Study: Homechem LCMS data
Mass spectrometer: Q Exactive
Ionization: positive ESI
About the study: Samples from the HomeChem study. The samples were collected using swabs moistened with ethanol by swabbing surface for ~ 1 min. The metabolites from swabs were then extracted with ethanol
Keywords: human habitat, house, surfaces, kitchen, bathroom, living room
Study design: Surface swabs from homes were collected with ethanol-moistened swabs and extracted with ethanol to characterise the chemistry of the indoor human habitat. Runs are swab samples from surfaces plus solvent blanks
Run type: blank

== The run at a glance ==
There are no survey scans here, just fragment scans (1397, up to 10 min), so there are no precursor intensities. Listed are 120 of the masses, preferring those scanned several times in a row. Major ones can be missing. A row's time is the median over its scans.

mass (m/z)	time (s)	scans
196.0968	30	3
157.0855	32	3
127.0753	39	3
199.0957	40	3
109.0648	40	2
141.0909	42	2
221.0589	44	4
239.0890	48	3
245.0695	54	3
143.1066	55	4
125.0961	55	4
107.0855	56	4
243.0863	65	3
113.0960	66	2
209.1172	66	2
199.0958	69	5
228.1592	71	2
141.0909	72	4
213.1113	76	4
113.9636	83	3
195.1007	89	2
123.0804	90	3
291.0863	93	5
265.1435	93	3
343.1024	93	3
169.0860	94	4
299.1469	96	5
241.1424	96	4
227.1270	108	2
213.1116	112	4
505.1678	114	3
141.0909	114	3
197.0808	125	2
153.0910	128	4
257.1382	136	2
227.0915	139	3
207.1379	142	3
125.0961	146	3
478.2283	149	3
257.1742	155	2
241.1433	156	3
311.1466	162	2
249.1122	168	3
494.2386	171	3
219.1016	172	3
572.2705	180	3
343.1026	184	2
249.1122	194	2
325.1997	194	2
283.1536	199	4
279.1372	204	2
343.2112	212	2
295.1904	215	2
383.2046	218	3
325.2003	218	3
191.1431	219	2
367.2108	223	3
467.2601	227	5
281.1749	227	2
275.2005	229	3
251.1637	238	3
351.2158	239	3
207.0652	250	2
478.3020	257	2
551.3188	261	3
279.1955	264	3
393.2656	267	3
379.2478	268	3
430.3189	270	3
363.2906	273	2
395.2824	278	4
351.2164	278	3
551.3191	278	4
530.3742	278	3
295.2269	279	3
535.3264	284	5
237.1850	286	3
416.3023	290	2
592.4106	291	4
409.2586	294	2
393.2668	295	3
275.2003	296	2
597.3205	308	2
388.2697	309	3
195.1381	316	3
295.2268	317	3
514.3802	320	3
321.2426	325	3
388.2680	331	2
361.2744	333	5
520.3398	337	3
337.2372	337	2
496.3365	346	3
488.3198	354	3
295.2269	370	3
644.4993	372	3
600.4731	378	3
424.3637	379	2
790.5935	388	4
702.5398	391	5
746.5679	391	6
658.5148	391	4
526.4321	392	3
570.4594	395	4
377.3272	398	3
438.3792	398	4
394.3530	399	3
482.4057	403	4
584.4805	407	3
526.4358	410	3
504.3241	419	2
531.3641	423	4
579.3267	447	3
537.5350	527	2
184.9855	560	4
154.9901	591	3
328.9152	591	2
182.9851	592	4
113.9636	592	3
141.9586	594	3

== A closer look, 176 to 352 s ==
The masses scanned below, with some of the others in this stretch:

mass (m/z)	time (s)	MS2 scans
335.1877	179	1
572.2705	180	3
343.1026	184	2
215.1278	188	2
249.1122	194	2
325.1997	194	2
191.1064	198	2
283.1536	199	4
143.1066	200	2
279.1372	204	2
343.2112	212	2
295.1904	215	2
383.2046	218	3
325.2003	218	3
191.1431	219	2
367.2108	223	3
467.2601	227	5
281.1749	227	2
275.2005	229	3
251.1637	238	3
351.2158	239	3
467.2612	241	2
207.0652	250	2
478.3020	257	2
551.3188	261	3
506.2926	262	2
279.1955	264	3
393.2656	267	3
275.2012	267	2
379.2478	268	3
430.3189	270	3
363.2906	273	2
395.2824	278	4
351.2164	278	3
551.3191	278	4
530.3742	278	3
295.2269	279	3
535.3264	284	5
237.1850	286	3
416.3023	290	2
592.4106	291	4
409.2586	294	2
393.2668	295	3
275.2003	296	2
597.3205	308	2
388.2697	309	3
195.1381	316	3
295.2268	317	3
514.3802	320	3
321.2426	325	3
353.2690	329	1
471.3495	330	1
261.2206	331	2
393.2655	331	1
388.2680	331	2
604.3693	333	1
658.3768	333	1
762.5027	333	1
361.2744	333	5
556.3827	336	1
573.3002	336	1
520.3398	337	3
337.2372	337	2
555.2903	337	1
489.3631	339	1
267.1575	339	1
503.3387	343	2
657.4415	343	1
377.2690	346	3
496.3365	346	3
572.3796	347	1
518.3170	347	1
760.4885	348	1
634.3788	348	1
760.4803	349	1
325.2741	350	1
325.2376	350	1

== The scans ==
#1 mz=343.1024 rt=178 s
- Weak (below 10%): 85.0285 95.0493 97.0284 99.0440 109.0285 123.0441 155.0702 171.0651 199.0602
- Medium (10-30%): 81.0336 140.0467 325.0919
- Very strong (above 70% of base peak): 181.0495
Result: [M+H-H2O]+ of C15H20O10; a weak lead is COc1cc(C(=O)OCC2OC(O)C(O)C(O)C2O)cc(OC)c1O or something close to it. Confidence 0.59. Likely class: Tannins.
Annotated peaks: 325.0919 C15H17O8+; 181.0495 C9H9O4+; 155.0702 C8H11O3+; 140.0467 C7H8O3+•; 109.0285 C6H5O2+; 85.0285 C4H5O2+; 81.0336 C5H5O+

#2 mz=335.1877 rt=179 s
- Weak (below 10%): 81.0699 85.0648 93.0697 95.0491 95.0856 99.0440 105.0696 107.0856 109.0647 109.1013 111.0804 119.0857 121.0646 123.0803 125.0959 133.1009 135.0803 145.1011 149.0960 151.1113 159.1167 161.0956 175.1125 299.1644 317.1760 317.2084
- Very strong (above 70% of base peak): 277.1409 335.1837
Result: Fragments with one fitting formula: 121.0646 C8H9O+, 119.0857 C9H11+, 109.0647 C7H9O+, 107.0856 C8H11+, 93.0697 C7H9+.

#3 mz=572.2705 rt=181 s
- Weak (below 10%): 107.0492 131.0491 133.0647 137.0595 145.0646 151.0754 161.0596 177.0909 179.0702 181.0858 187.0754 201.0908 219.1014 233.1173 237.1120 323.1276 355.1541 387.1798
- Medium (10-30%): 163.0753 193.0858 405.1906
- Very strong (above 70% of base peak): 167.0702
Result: [M+NH4]+ of C27H38O12; a weak lead is Ssioriside, COc1cc(CC(CO)C(COC2OCC(O)C(O)C2O)Cc2cc(OC)c(O)c(OC)c2)cc(OC)c1O or something close to it. Confidence 0.69. Likely class: Lignan glycosides.
Annotated peaks: 405.1906 C22H29O7+; 233.1173 C14H17O3+; 193.0858 C11H13O3+; 181.0858 C10H13O3+; 167.0702 C9H11O3+; 163.0753 C10H11O2+; 161.0596 C10H9O2+; 131.0491 C9H7O+; 107.0492 C7H7O+

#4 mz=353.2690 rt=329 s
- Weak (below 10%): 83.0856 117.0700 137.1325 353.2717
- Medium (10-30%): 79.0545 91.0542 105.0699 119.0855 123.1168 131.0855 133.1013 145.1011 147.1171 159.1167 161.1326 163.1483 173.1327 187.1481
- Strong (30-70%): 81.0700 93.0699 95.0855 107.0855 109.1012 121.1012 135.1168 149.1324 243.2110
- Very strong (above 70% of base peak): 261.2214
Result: Tentatively the lipid MG 18:3 (C21H36O4, [M+H]+). Confidence 0.57.
Annotated peaks: 353.2717 C21H37O4+ precursor; 261.2214 C18H29O+; 243.2110 C18H27+; 187.1481 C14H19+; 173.1327 C13H17+; 163.1483 C12H19+; 161.1326 C12H17+; 159.1167 C12H15+; 149.1324 C11H17+; 147.1171 C11H15+; 145.1011 C11H13+; 137.1325 C10H17+; 135.1168 C10H15+; 131.0855 C10H11+; 123.1168 C9H15+; 119.0855 C9H11+; 117.0700 C9H9+; 109.1012 C8H13+; 107.0855 C8H11+; 105.0699 C8H9+; 95.0855 C7H11+; 93.0699 C7H9+; 91.0542 C7H7+; 83.0856 C6H11+; 81.0700 C6H9+; 79.0545 C6H7+

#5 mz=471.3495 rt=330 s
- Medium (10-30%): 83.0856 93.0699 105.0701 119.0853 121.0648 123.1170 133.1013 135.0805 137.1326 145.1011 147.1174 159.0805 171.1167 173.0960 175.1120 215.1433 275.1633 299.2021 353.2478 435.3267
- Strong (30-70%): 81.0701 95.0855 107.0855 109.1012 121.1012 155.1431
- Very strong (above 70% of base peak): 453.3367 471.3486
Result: C30H47O4+; most likely C30H46O4 as [M+H]+. No structure assigned. Confidence 0.83.
Ranked candidates for C30H46O4 [M+H]+: CC(C)C(=O)CCC(C)C1CCC2(C)C3=C(C(=O)CC12C)C1(C)CCC(O)C(C)(C)C1CC3=O (0.11); 11-Keto-beta-boswellic acid, CC1CCC2(C)CCC3(C)C(=CC(=O)C4C5(C)CCC(O)C(C)(C(=O)O)C5CCC43C)C2C1C (0.04); not listed (0.85)
Annotated peaks: 471.3486 C30H47O4+ precursor; 453.3367 C30H45O3+; 435.3267 C30H43O2+; 353.2478 C24H33O2+; 275.1633 C17H23O3+; 215.1433 C15H19O+; 175.1120 C12H15O+; 173.0960 C12H13O+; 171.1167 C13H15+; 159.0805 C11H11O+; 155.1431 C10H19O+; 147.1174 C11H15+; 145.1011 C11H13+; 137.1326 C10H17+; 123.1170 C9H15+; 121.0648 C8H9O+; 119.0853 C9H11+; 109.1012 C8H13+; 107.0855 C8H11+; 105.0701 C8H9+; 95.0855 C7H11+; 93.0699 C7H9+; 83.0856 C6H11+; 81.0701 C6H9+

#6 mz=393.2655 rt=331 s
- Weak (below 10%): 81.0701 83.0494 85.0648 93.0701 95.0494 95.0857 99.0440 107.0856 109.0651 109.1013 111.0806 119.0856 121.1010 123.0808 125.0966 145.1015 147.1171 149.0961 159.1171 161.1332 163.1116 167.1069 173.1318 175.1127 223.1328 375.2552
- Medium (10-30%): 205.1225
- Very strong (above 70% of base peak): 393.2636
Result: Tentative composition C24H33N4O+. Confidence 0.51.
Annotated peaks: 393.2636 C24H33N4O+ precursor; 375.2552 C24H31N4+; 175.1127 C12H15O+; 173.1318 C13H17+; 163.1116 C11H15O+; 161.1332 C12H17+; 159.1171 C12H15+; 149.0961 C10H13O+; 147.1171 C11H15+; 145.1015 C11H13+; 119.0856 C9H11+; 111.0806 C7H11O+; 109.1013 C8H13+; 109.0651 C7H9O+; 107.0856 C8H11+; 95.0857 C7H11+; 95.0494 C6H7O+; 93.0701 C7H9+; 85.0648 C5H9O+; 83.0494 C5H7O+; 81.0701 C6H9+

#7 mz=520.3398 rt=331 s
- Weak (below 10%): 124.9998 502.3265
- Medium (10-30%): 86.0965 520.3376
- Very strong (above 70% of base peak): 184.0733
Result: Probably LPC 18:2, C26H50NO7P, as [M+H]+. Confidence 0.83.
Annotated peaks: 520.3376 C26H51NO7P+ precursor; 184.0733 C5H15NO4P+; 124.9998 C2H6O4P+; 86.0965 C5H12N+

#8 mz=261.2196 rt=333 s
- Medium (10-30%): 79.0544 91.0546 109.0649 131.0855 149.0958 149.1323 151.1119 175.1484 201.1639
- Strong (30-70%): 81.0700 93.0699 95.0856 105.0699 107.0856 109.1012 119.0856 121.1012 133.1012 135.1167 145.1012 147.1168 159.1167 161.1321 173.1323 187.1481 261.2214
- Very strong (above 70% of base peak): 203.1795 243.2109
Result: Fragments with one fitting formula: 173.1323 C13H17+, 161.1321 C12H17+, 159.1167 C12H15+, 151.1119 C10H15O+, 149.1323 C11H17+, 149.0958 C10H13O+, 147.1168 C11H15+, 145.1012 C11H13+, 135.1167 C10H15+, 131.0855 C10H11+, 119.0856 C9H11+, 109.1012 C8H13+, 109.0649 C7H9O+, 107.0856 C8H11+, 105.0699 C8H9+, 95.0856 C7H11+, 93.0699 C7H9+, 81.0700 C6H9+, 79.0544 C6H7+.

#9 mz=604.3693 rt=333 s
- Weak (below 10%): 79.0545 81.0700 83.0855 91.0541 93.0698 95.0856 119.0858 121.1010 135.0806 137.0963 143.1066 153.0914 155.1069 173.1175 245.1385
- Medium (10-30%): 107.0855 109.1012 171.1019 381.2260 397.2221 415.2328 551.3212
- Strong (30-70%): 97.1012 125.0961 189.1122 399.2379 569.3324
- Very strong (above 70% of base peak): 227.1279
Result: Tentative composition C30H54NO11+.
Annotated peaks: 569.3324 C30H49O10+; 551.3212 C30H47O9+; 415.2328 C21H35O8+; 399.2379 C21H35O7+; 397.2221 C21H33O7+; 381.2260 C21H33O6+; 245.1385 C12H21O5+; 227.1279 C12H19O4+; 189.1122 C9H17O4+; 173.1175 C9H17O3+; 171.1019 C9H15O3+; 155.1069 C9H15O2+; 153.0914 C9H13O2+; 143.1066 C8H15O2+; 109.1012 C8H13+; 107.0855 C8H11+; 97.1012 C7H13+; 95.0856 C7H11+; 93.0698 C7H9+; 83.0855 C6H11+; 81.0700 C6H9+; 79.0545 C6H7+

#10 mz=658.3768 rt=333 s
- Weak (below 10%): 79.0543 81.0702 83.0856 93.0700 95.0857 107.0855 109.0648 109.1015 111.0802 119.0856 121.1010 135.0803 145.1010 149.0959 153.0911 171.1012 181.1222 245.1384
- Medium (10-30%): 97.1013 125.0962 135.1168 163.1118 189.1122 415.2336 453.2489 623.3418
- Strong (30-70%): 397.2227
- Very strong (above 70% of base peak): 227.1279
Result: Tentative composition C33H56NO12+. This scan alone may not settle the call. Confidence 0.71.
Annotated peaks: 623.3418 C33H51O11+; 453.2489 C24H37O8+; 415.2336 C21H35O8+; 397.2227 C21H33O7+; 245.1384 C12H21O5+; 227.1279 C12H19O4+; 189.1122 C9H17O4+; 181.1222 C11H17O2+; 171.1012 C9H15O3+; 163.1118 C11H15O+; 153.0911 C9H13O2+; 145.1010 C11H13+; 135.1168 C10H15+; 107.0855 C8H11+; 97.1013 C7H13+; 95.0857 C7H11+; 93.0700 C7H9+; 83.0856 C6H11+; 79.0543 C6H7+

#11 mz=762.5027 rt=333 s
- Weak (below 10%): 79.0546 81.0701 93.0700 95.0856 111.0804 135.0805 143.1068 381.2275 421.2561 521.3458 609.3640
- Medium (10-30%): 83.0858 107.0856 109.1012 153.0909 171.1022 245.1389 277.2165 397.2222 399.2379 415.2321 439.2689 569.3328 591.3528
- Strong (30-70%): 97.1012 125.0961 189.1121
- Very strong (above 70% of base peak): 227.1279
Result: C39H72NO13+; most likely C39H68O13 as [M+NH4]+. No structure assigned. Confidence 0.75.
Annotated peaks: 439.2689 C24H39O7+; 415.2321 C21H35O8+; 399.2379 C21H35O7+; 397.2222 C21H33O7+; 381.2275 C21H33O6+; 277.2165 C18H29O2+; 245.1389 C12H21O5+; 227.1279 C12H19O4+; 189.1121 C9H17O4+; 171.1022 C9H15O3+; 153.0909 C9H13O2+; 143.1068 C8H15O2+; 111.0804 C7H11O+; 109.1012 C8H13+; 107.0856 C8H11+; 97.1012 C7H13+; 95.0856 C7H11+; 93.0700 C7H9+; 83.0858 C6H11+; 81.0701 C6H9+; 79.0546 C6H7+

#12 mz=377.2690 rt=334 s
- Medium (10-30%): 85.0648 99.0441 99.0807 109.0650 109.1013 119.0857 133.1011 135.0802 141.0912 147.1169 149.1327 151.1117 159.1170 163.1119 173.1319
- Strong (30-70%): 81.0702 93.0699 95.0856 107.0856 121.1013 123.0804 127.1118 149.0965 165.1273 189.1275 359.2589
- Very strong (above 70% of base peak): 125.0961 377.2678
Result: Tentative composition C23H37O4+. This scan alone may not settle the call. Confidence 0.80.
Annotated peaks: 377.2678 C23H37O4+ precursor; 359.2589 C23H35O3+; 189.1275 C13H17O+; 173.1319 C13H17+; 165.1273 C11H17O+; 163.1119 C11H15O+; 159.1170 C12H15+; 151.1117 C10H15O+; 149.1327 C11H17+; 149.0965 C10H13O+; 147.1169 C11H15+; 141.0912 C8H13O2+; 127.1118 C8H15O+; 119.0857 C9H11+; 109.1013 C8H13+; 109.0650 C7H9O+; 107.0856 C8H11+; 99.0807 C6H11O+; 99.0441 C5H7O2+; 95.0856 C7H11+; 93.0699 C7H9+; 85.0648 C5H9O+; 81.0702 C6H9+

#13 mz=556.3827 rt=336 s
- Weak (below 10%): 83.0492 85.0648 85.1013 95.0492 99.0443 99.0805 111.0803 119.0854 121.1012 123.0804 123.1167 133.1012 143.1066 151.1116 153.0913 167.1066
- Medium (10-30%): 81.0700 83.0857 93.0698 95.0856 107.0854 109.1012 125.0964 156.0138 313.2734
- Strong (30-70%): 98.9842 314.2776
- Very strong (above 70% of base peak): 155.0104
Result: Fragments with one fitting formula: 153.0913 C9H13O2+, 151.1116 C10H15O+, 143.1066 C8H15O2+, 123.1167 C9H15+, 119.0854 C9H11+, 111.0803 C7H11O+, 109.1012 C8H13+, 107.0854 C8H11+, 99.0805 C6H11O+, 99.0443 C5H7O2+, 95.0856 C7H11+, 95.0492 C6H7O+, 93.0698 C7H9+, 85.1013 C6H13+, 85.0648 C5H9O+, 83.0857 C6H11+, 83.0492 C5H7O+, 81.0700 C6H9+.

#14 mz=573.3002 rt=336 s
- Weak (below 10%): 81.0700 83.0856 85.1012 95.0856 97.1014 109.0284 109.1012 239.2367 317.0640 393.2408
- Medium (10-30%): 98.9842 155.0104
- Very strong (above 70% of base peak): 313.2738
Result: Tentative composition C23H41N8O9+. This spectrum alone may not be enough to confirm it. Confidence 0.62.
Annotated peaks: 239.2367 C16H31O+; 109.1012 C8H13+; 95.0856 C7H11+; 85.1012 C6H13+; 81.0700 C6H9+

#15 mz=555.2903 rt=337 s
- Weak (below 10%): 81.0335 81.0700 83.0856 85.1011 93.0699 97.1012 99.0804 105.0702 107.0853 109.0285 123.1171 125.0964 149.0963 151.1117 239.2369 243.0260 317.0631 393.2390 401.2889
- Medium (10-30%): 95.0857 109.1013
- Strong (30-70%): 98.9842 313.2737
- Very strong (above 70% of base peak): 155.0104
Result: Probably LPI 16:0, C25H49O12P, as [M+H-H2O]+. Confidence 0.81.
Annotated peaks: 317.0631 C9H18O10P+; 313.2737 C19H37O3+; 239.2369 C16H31O+; 155.0104 C3H8O5P+; 109.1013 C8H13+; 109.0285 C6H5O2+; 98.9842 H4O4P+; 97.1012 C7H13+; 95.0857 C7H11+; 85.1011 C6H13+; 83.0856 C6H11+; 81.0700 C6H9+

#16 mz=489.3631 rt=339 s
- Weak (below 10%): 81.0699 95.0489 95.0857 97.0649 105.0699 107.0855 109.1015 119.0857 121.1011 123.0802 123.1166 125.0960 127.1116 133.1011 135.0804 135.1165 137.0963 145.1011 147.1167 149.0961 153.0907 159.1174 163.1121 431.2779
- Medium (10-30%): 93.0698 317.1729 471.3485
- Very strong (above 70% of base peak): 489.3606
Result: Fragments with one fitting formula: 163.1121 C11H15O+, 159.1174 C12H15+, 149.0961 C10H13O+, 147.1167 C11H15+, 145.1011 C11H13+, 137.0963 C9H13O+, 135.1165 C10H15+, 127.1116 C8H15O+, 123.1166 C9H15+, 119.0857 C9H11+, 109.1015 C8H13+, 107.0855 C8H11+, 105.0699 C8H9+, 97.0649 C6H9O+, 95.0857 C7H11+, 95.0489 C6H7O+, 93.0698 C7H9+, 81.0699 C6H9+.

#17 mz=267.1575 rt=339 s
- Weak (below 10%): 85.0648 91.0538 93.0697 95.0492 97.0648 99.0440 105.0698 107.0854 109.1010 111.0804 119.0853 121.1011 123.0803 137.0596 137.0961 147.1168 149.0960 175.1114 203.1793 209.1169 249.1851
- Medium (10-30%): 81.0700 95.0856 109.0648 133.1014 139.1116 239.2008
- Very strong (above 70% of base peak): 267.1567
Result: Tentative composition C13H24NaO4+. This ion alone may not settle the call. Confidence 0.78.
Annotated peaks: 267.1567 C13H24NaO4+ precursor; 175.1114 C12H15O+; 149.0960 C10H13O+; 147.1168 C11H15+; 139.1116 C9H15O+; 137.0961 C9H13O+; 137.0596 C8H9O2+; 119.0853 C9H11+; 111.0804 C7H11O+; 109.1010 C8H13+; 109.0648 C7H9O+; 107.0854 C8H11+; 105.0698 C8H9+; 99.0440 C5H7O2+; 97.0648 C6H9O+; 95.0856 C7H11+; 95.0492 C6H7O+; 93.0697 C7H9+; 91.0538 C7H7+; 85.0648 C5H9O+; 81.0700 C6H9+

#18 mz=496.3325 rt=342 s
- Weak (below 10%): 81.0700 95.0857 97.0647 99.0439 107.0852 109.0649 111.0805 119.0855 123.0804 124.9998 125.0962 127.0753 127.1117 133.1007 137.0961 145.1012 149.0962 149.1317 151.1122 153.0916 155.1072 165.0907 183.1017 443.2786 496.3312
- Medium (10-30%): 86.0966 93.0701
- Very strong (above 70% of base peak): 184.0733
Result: Fragments with one fitting formula: 99.0439 C5H7O2+, 95.0857 C7H11+, 93.0701 C7H9+, 86.0966 C5H12N+.

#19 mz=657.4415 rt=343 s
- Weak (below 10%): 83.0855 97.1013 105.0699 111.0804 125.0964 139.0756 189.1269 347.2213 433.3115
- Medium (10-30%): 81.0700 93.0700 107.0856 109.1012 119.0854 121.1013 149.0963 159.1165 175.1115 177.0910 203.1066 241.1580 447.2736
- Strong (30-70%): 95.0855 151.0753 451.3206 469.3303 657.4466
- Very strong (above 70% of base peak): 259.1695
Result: Candidate ion formulas, none certain: C33H61N4O9+, score 0.12. Fragments with one fitting formula: 159.1165 C12H15+, 149.0963 C10H13O+, 139.0756 C8H11O2+, 119.0854 C9H11+, 111.0804 C7H11O+, 109.1012 C8H13+, 107.0856 C8H11+, 105.0699 C8H9+, 97.1013 C7H13+, 95.0855 C7H11+, 93.0700 C7H9+, 83.0855 C6H11+, 81.0700 C6H9+.

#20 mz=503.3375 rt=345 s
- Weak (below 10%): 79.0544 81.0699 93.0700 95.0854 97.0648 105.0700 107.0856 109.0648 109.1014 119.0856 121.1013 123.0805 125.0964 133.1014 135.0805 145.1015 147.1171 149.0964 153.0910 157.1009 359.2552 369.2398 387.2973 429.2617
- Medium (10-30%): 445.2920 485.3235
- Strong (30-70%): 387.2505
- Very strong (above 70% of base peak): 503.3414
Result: Fragments with one fitting formula: 157.1009 C12H13+, 149.0964 C10H13O+, 147.1171 C11H15+, 145.1015 C11H13+, 119.0856 C9H11+, 109.1014 C8H13+, 109.0648 C7H9O+, 107.0856 C8H11+, 105.0700 C8H9+, 97.0648 C6H9O+, 95.0854 C7H11+, 93.0700 C7H9+, 81.0699 C6H9+, 79.0544 C6H7+.

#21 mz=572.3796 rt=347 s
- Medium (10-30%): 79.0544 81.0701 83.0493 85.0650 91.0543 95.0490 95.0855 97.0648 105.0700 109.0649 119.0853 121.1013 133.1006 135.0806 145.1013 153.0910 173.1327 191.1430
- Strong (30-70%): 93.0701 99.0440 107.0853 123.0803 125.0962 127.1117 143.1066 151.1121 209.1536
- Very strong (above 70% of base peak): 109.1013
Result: C30H54NO9+; most likely C30H50O9 as [M+NH4]+. No structure assigned. This scan alone may not settle the call. Confidence 0.75.
Annotated peaks: 209.1536 C13H21O2+; 191.1430 C13H19O+; 173.1327 C13H17+; 153.0910 C9H13O2+; 151.1121 C10H15O+; 145.1013 C11H13+; 143.1066 C8H15O2+; 127.1117 C8H15O+; 119.0853 C9H11+; 109.1013 C8H13+; 109.0649 C7H9O+; 107.0853 C8H11+; 105.0700 C8H9+; 99.0440 C5H7O2+; 97.0648 C6H9O+; 95.0855 C7H11+; 95.0490 C6H7O+; 93.0701 C7H9+; 91.0543 C7H7+; 85.0650 C5H9O+; 83.0493 C5H7O+; 81.0701 C6H9+; 79.0544 C6H7+

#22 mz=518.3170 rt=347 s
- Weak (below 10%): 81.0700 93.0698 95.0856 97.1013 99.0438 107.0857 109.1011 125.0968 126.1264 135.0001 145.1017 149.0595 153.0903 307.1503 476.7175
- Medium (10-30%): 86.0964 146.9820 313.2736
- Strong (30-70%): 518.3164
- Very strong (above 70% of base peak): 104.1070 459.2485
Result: Fragments with one fitting formula: 109.1011 C8H13+, 107.0857 C8H11+, 104.1070 C5H14NO+, 95.0856 C7H11+, 93.0698 C7H9+, 86.0964 C5H12N+, 81.0700 C6H9+.

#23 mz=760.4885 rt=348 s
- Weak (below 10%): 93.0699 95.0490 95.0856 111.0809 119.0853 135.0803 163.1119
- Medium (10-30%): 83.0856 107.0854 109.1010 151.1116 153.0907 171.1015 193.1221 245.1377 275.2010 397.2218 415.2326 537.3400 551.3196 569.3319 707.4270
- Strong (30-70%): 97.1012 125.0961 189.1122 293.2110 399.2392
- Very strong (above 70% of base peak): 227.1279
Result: C39H70NO13+; most likely C39H66O13 as [M+NH4]+. No structure assigned. Confidence 0.87.
Annotated peaks: 569.3319 C30H49O10+; 415.2326 C21H35O8+; 399.2392 C21H35O7+; 397.2218 C21H33O7+; 293.2110 C18H29O3+; 275.2010 C18H27O2+; 245.1377 C12H21O5+; 227.1279 C12H19O4+; 193.1221 C12H17O2+; 189.1122 C9H17O4+; 171.1015 C9H15O3+; 163.1119 C11H15O+; 153.0907 C9H13O2+; 151.1116 C10H15O+; 119.0853 C9H11+; 111.0809 C7H11O+; 109.1010 C8H13+; 107.0854 C8H11+; 97.1012 C7H13+; 95.0856 C7H11+; 95.0490 C6H7O+; 93.0699 C7H9+; 83.0856 C6H11+

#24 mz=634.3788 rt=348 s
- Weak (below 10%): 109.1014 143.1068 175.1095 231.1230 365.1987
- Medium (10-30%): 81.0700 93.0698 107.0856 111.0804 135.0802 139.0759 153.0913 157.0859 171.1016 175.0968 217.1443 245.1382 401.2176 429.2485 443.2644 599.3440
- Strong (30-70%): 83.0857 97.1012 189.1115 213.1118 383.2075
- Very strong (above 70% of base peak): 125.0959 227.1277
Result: C31H56NO12+; most likely C31H52O12 as [M+NH4]+. No structure assigned. Confidence 0.88.
Annotated peaks: 599.3440 C31H51O11+; 443.2644 C23H39O8+; 429.2485 C22H37O8+; 401.2176 C20H33O8+; 383.2075 C20H31O7+; 245.1382 C12H21O5+; 231.1230 C11H19O5+; 227.1277 C12H19O4+; 217.1443 C11H21O4+; 213.1118 C11H17O4+; 189.1115 C9H17O4+; 175.0968 C8H15O4+; 171.1016 C9H15O3+; 157.0859 C8H13O3+; 153.0913 C9H13O2+; 143.1068 C8H15O2+; 139.0759 C8H11O2+; 111.0804 C7H11O+; 109.1014 C8H13+; 107.0856 C8H11+; 97.1012 C7H13+; 93.0698 C7H9+; 83.0857 C6H11+; 81.0700 C6H9+

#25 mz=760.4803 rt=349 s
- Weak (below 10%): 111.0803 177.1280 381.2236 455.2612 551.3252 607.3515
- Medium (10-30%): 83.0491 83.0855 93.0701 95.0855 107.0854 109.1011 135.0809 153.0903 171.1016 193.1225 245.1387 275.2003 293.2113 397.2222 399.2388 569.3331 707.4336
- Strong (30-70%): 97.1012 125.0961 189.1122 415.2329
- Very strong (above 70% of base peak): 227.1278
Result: Fragments with one fitting formula: 171.1016 C9H15O3+, 111.0803 C7H11O+, 109.1011 C8H13+, 107.0854 C8H11+, 97.1012 C7H13+, 95.0855 C7H11+, 93.0701 C7H9+, 83.0855 C6H11+, 83.0491 C5H7O+.

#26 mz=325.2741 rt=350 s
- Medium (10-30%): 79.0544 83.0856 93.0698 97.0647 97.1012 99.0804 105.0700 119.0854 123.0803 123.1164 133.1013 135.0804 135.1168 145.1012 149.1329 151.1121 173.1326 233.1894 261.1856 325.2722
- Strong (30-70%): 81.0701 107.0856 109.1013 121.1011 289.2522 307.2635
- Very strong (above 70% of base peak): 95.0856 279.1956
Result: The ion is C20H37O3+. Confidence 1.00.
Annotated peaks: 325.2722 C20H37O3+ precursor; 307.2635 C20H35O2+; 289.2522 C20H33O+; 173.1326 C13H17+; 151.1121 C10H15O+; 149.1329 C11H17+; 145.1012 C11H13+; 135.1168 C10H15+; 123.1164 C9H15+; 119.0854 C9H11+; 109.1013 C8H13+; 107.0856 C8H11+; 105.0700 C8H9+; 99.0804 C6H11O+; 97.1012 C7H13+; 97.0647 C6H9O+; 95.0856 C7H11+; 93.0698 C7H9+; 83.0856 C6H11+; 81.0701 C6H9+; 79.0544 C6H7+

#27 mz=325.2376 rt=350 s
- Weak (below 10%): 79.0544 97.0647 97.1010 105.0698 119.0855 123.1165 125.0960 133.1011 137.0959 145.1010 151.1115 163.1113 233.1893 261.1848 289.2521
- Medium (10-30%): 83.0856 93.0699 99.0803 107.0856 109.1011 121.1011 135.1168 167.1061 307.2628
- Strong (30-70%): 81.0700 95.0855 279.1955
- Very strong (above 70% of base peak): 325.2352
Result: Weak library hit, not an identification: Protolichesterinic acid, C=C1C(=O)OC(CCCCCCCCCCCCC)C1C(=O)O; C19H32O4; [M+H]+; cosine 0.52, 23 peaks. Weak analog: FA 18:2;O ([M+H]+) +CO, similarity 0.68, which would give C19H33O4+. Candidate ion formulas, none certain: C19H33O4+, score 0.82. If C19H33O4+: fragments: 279.1955 C17H27O3+, 261.1848 C17H25O2+, 233.1893 C16H25O+, 167.1061 C10H15O2+, 163.1113 C11H15O+, 151.1115 C10H15O+, 145.1010 C11H13+, 137.0959 C9H13O+, 135.1168 C10H15+, 123.1165 C9H15+, 119.0855 C9H11+, 109.1011 C8H13+, 107.0856 C8H11+, 105.0698 C8H9+, 99.0803 C6H11O+, 97.1010 C7H13+, 97.0647 C6H9O+, 95.0855 C7H11+, 93.0699 C7H9+, 83.0856 C6H11+, 81.0700 C6H9+, 79.0544 C6H7+. Losses from the precursor: C2H6O to 279.1955.

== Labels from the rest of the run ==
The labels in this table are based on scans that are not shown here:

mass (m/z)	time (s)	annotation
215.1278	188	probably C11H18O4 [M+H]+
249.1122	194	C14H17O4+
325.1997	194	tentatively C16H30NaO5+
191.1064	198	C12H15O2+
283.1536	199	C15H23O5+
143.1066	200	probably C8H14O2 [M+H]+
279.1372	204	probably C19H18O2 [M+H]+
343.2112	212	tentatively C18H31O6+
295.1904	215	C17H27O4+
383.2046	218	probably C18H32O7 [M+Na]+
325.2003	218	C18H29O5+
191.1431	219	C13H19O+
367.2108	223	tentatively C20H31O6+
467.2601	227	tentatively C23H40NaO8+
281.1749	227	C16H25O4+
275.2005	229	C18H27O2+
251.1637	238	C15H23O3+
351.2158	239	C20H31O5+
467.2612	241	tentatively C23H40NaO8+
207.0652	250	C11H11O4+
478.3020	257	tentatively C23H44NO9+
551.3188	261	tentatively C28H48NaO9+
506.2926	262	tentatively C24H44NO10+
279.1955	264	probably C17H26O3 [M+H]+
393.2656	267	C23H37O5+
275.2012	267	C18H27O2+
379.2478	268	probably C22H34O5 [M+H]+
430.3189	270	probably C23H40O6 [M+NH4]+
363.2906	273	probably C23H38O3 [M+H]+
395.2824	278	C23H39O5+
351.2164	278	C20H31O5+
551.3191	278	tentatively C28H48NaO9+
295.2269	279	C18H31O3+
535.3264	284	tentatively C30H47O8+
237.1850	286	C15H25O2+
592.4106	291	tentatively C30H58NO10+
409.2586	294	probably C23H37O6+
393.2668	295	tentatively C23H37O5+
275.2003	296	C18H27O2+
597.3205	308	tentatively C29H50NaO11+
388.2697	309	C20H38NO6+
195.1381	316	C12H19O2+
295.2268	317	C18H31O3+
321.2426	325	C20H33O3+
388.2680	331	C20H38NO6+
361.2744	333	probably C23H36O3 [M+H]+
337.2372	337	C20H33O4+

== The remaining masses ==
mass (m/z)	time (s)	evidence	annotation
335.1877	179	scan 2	no label
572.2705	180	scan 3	tentatively Ssioriside or an isomer, C27H38O12 [M+NH4]+
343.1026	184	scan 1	tentatively COc1cc(C(=O)OCC2OC(O)C(O)C(O)C2O)cc(OC)c1O or an isomer, C15H20O10 [M+H-H2O]+
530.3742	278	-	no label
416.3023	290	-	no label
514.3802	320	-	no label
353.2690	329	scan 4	tentatively MG 18:3, C21H36O4 [M+H]+
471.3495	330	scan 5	probably C30H46O4 [M+H]+
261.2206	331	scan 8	no label
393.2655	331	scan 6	tentatively C24H33N4O+
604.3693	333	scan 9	tentatively C30H54NO11+
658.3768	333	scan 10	tentatively C33H56NO12+
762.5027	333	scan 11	probably C39H68O13 [M+NH4]+
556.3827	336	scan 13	no label
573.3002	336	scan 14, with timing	tentatively C23H41N8O9+, though it may just be [M+H]+ of the molecule that gives 555.2903 (likely LPI 16:0)
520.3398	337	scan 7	likely LPC 18:2, C26H50NO7P [M+H]+
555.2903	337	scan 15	likely LPI 16:0, C25H49O12P [M+H-H2O]+
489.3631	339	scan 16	no label
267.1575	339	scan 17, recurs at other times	tentatively C13H24NaO4+ (perhaps background, or a peak's tail)
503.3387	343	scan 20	no label
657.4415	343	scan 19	no label
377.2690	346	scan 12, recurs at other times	tentatively C23H37O4+ (perhaps background, or a peak's tail)
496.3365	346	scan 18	no label
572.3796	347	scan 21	probably C30H50O9 [M+NH4]+
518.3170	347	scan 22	no label
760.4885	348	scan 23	probably C39H66O13 [M+NH4]+
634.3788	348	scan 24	probably C31H52O12 [M+NH4]+
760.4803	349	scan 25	no label
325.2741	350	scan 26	C20H37O3+
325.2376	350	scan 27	no label